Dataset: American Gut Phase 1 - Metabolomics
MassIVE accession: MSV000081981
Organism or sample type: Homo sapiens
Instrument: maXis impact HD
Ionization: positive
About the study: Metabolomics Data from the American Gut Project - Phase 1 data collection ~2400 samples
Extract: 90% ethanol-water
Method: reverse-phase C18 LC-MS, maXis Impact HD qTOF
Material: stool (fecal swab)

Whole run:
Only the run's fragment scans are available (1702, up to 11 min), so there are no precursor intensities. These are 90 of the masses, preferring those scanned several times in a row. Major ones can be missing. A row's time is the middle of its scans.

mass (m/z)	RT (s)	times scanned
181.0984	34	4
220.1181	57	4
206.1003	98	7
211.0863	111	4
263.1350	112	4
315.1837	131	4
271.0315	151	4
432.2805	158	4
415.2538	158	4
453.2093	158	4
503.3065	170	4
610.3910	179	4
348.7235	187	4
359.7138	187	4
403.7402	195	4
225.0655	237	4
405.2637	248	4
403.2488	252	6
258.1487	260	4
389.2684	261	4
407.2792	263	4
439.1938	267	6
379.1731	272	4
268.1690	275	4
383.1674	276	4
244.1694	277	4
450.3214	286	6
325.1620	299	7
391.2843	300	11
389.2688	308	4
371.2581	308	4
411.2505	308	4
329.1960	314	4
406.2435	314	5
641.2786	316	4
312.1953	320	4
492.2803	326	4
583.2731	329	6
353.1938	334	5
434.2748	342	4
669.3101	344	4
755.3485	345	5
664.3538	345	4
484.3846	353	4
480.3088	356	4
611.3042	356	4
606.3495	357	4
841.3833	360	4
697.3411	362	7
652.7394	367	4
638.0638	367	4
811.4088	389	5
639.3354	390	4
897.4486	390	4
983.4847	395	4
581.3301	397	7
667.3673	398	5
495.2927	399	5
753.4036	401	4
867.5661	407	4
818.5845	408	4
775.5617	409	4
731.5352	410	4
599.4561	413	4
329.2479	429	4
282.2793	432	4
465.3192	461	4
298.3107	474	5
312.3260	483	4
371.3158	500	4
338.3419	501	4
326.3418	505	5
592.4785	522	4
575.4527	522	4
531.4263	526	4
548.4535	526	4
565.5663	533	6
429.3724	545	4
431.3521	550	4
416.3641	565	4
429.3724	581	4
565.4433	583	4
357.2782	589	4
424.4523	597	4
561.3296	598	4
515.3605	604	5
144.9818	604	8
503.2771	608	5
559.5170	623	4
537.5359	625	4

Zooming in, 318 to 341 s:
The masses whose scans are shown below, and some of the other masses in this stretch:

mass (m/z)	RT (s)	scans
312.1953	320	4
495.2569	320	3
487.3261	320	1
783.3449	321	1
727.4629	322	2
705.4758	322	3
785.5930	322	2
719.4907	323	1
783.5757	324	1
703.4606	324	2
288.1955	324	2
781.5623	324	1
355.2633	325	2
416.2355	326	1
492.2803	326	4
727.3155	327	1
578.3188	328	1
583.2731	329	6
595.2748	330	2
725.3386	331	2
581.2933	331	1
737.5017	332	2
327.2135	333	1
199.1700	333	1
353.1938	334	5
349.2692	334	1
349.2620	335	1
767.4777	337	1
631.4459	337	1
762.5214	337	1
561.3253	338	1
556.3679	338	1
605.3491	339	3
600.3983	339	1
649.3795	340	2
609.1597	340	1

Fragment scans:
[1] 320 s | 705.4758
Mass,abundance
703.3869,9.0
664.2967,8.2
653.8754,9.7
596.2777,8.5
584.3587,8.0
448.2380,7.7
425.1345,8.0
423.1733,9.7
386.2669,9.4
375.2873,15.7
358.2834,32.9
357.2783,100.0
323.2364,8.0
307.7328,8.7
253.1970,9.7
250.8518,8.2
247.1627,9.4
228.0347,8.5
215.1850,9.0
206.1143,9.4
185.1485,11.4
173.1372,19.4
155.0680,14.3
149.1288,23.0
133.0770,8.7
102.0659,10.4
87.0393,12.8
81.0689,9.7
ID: Low-mass fragments fit 102.0659 C3H8N3O+. Formula: undetermined. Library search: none.

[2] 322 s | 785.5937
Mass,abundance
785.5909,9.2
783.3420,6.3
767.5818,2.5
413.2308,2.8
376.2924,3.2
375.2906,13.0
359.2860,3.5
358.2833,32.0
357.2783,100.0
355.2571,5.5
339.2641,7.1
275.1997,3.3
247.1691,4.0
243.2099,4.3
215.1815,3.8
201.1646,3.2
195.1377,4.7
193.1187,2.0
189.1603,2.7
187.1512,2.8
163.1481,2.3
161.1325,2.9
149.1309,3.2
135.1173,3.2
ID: The ion is C48H81O8+. This scan alone may not settle the call. (p = 0.95).
Annotated peaks: 195.1377 C12H19O2+; 243.2099 C18H27+; 357.2783 C24H37O2+; 785.5909 C48H81O8+ (precursor)

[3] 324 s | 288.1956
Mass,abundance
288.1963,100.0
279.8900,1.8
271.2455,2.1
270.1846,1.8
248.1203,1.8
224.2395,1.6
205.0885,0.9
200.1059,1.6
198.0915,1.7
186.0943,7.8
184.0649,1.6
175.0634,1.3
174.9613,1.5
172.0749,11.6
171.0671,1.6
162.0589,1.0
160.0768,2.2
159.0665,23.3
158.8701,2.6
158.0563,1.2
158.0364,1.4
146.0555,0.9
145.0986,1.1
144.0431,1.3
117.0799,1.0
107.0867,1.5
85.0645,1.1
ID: The ion is C18H26NO2+. This scan alone may not settle the call. (p = 0.95).
Annotated peaks: 85.0645 C5H9O+; 144.0431 C9H6NO+; 159.0665 C10H9NO+•; 172.0749 C11H10NO+; 200.1059 C13H14NO+ (C5H12O lost); 270.1846 C18H24NO+ (H2O lost); 288.1963 C18H26NO2+ (precursor)

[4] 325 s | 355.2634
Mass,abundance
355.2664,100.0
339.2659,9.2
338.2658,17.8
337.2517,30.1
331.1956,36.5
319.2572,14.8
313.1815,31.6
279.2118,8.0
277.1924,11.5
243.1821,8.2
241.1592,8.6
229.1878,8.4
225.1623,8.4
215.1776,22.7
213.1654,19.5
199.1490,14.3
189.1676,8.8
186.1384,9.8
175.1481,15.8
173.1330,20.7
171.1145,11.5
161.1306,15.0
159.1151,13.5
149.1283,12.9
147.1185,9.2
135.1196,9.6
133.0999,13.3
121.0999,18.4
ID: Mass differences fit H2O to 337.2517. Low-mass fragments fit 149.1283 C6H17N2O2+. Formula: undetermined. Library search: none.

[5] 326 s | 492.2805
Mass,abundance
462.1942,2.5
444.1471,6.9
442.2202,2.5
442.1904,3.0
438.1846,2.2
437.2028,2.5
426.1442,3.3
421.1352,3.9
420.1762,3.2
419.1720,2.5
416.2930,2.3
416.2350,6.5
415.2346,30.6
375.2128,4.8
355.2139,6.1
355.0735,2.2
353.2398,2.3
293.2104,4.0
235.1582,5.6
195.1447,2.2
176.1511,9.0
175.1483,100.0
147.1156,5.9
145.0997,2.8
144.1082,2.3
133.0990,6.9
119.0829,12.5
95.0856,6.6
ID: Ion C23H42NO10+, likely [M+NH4]+ of C23H38O10; structure open. This scan alone may not settle the call. (p = 0.87).
Annotated peaks: 95.0856 C7H11+; 147.1156 C11H15+; 175.1483 C13H19+; 293.2104 C18H29O3+

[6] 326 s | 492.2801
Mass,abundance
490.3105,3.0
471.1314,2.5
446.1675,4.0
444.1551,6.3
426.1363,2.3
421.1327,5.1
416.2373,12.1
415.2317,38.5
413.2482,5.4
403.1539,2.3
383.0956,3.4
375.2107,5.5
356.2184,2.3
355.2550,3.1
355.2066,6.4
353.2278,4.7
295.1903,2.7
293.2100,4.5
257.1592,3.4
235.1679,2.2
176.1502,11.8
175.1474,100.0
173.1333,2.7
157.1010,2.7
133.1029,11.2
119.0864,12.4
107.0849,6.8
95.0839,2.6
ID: Ion C23H42NO10+, likely [M+NH4]+ of C23H38O10; structure open. This scan alone may not settle the call. (p = 0.87).
Annotated peaks: 107.0849 C8H11+; 175.1474 C13H19+; 293.2100 C18H29O3+; 415.2317 C21H35O8+ (C2H7NO2 lost)

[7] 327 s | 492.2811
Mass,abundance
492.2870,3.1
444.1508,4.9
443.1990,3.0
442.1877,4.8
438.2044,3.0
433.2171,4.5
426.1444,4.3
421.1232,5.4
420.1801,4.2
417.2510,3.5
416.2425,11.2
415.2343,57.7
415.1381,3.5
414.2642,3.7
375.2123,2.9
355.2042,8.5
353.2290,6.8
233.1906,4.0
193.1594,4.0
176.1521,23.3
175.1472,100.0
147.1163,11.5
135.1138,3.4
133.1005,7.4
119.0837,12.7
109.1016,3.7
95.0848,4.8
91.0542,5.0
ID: Ion C23H42NO10+, likely [M+NH4]+ of C23H38O10; structure open. This scan alone may not settle the call. (p = 0.87).
Annotated peaks: 91.0542 C7H7+; 95.0848 C7H11+; 133.1005 C10H13+; 147.1163 C11H15+; 175.1472 C13H19+

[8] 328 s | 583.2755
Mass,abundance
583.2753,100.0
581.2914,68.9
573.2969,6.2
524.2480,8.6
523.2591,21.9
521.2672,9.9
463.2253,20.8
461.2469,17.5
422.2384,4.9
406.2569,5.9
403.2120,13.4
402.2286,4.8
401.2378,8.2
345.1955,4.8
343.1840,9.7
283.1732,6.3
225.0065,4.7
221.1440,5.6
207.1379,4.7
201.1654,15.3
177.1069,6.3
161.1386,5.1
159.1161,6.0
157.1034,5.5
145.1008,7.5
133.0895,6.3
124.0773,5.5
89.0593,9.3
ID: Tentative composition C29H43O12+. This scan alone may not settle the call.

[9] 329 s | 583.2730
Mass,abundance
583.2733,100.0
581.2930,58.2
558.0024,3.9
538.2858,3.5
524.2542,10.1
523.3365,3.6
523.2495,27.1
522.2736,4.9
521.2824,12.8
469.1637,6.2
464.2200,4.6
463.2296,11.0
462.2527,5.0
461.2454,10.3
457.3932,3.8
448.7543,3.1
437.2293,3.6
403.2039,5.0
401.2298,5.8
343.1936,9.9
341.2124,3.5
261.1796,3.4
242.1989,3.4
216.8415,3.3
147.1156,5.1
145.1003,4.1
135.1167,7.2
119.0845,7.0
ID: Tentative composition C27H44NaO12+. This scan alone may not settle the call.

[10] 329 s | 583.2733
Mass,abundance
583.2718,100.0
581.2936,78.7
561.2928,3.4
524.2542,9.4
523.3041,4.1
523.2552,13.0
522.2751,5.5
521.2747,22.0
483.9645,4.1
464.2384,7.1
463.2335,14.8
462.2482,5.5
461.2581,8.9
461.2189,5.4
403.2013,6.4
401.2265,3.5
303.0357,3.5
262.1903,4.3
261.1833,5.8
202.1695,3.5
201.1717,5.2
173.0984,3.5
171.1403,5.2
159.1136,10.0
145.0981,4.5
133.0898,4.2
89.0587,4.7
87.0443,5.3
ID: Tentative composition C27H44NaO12+. This scan alone may not settle the call.

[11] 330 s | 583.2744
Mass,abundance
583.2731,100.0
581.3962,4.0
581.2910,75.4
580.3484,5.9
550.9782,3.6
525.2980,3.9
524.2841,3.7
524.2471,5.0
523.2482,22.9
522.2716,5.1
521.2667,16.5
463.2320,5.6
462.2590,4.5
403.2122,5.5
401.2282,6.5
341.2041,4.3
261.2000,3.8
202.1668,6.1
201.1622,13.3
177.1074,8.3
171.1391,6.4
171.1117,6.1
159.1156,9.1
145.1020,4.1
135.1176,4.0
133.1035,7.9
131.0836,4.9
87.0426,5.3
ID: Tentative composition C27H44NaO12+. This scan alone may not settle the call.

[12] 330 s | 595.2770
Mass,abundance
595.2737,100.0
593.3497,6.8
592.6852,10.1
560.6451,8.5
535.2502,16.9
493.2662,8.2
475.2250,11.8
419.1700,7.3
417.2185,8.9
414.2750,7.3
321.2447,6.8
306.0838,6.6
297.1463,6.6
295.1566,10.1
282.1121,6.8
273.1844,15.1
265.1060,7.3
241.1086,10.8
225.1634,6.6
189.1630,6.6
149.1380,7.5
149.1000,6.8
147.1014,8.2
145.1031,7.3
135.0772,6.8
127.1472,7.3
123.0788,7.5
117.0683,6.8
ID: Tentative composition C30H43O12+. This scan alone may not settle the call.

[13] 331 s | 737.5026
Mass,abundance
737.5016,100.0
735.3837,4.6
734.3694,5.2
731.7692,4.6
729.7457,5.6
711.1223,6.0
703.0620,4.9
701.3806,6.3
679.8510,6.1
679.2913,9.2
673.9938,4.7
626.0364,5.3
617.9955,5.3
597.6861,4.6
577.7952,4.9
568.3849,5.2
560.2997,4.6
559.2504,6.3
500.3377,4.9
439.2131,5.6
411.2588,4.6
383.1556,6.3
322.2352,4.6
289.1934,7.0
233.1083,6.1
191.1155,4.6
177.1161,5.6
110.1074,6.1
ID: Tentative composition C36H74NaO13+. Another ion of the same compound would help confirm this.

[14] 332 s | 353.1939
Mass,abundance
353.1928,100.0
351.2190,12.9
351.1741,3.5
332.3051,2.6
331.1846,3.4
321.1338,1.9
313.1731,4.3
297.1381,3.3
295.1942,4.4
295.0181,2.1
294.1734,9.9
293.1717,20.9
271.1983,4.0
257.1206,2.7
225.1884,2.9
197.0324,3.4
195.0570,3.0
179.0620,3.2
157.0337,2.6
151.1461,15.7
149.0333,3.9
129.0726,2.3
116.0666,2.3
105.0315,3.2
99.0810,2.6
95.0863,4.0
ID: Tentative composition C17H30NaO6+.

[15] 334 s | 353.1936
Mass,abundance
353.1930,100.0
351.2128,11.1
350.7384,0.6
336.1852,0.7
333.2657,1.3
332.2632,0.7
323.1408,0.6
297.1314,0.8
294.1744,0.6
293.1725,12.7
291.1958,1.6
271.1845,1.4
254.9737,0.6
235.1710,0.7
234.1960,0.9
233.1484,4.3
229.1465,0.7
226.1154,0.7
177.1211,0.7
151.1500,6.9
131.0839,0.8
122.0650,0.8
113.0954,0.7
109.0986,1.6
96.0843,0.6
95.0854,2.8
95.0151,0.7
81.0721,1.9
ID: The ion is C17H30NaO6+. This scan alone may not settle the call.

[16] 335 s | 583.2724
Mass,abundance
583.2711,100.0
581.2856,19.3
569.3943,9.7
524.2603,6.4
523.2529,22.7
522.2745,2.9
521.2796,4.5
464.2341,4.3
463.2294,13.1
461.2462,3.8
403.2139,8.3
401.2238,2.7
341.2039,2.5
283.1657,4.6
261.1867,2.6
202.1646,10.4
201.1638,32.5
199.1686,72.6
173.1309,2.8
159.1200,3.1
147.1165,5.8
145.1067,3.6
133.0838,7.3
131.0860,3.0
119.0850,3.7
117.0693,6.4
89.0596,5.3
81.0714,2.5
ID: Tentative composition C27H44NaO12+. (p = 0.58).
Annotated peaks: 89.0596 C4H9O2+; 117.0693 C9H9+; 119.0850 C9H11+; 131.0860 C10H11+; 147.1165 C11H15+; 199.1686 C12H23O2+; 201.1638 C15H21+; 283.1657 C17H24NaO2+; 523.2529 C27H39O10+; 583.2711 C27H44NaO12+ (precursor)

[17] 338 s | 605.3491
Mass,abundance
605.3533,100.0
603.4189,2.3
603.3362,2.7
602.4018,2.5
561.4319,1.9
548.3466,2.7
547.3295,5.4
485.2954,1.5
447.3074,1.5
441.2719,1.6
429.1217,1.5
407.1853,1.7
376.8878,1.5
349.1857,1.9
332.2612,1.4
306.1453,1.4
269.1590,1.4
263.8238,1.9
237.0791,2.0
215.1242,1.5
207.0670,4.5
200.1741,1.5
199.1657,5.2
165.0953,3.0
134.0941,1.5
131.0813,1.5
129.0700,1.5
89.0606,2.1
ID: Low-mass fragments fit 131.0813 C5H11N2O2+, 129.0700 C10H9+. Formula: undetermined. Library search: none.

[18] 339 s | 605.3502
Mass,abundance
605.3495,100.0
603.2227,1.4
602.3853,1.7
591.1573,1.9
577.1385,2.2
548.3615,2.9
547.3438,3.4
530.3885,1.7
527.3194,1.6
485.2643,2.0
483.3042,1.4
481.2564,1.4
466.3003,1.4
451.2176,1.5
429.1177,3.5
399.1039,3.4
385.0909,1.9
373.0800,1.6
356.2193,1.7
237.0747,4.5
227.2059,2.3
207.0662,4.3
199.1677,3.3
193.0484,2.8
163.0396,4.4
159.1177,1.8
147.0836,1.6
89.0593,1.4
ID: The ion is C28H54NaO12+. This scan alone may not settle the call.

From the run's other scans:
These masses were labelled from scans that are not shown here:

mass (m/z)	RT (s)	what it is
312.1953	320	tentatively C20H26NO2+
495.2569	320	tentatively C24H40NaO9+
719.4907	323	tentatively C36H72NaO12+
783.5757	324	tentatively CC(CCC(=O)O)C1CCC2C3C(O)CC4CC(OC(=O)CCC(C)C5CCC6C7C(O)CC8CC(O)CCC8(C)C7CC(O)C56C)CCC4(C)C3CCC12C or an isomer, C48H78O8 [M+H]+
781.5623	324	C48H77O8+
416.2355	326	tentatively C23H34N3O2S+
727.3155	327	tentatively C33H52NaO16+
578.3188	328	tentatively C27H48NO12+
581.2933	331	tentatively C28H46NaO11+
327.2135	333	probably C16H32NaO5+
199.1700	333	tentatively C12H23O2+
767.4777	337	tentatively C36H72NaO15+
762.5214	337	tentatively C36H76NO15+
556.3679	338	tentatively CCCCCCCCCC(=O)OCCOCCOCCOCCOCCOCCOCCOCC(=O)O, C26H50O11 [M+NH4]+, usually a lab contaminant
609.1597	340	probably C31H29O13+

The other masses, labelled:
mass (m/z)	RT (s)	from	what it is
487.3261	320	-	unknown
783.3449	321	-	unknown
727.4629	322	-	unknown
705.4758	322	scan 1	unknown
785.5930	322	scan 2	probably C48H81O8+
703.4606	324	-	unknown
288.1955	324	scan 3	probably C18H26NO2+
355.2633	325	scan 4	unknown
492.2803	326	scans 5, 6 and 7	probably C23H38O10 [M+NH4]+
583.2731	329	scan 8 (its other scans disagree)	tentatively C29H43O12+
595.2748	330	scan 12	tentatively C30H43O12+
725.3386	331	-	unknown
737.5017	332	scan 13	tentatively C36H74NaO13+
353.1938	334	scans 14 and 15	tentatively C17H30NaO6+
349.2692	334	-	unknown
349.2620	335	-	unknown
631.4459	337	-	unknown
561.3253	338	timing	probably [M+Na]+ of the molecule that gives 556.3679 (tentatively CCCCCCCCCC(=O)OCCOCCOCCOCCOCCOCCOCCOCC(=O)O), usually a lab contaminant
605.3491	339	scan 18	probably C28H54NaO12+
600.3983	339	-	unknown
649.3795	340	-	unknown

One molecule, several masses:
- At 338 s, 2 masses probably come from one molecule, tentatively CCCCCCCCCC(=O)OCCOCCOCCOCCOCCOCCOCCOCC(=O)O (C26H50O11), usually a lab contaminant: 556.3679 [M+NH4]+ and 561.3253 [M+Na]+.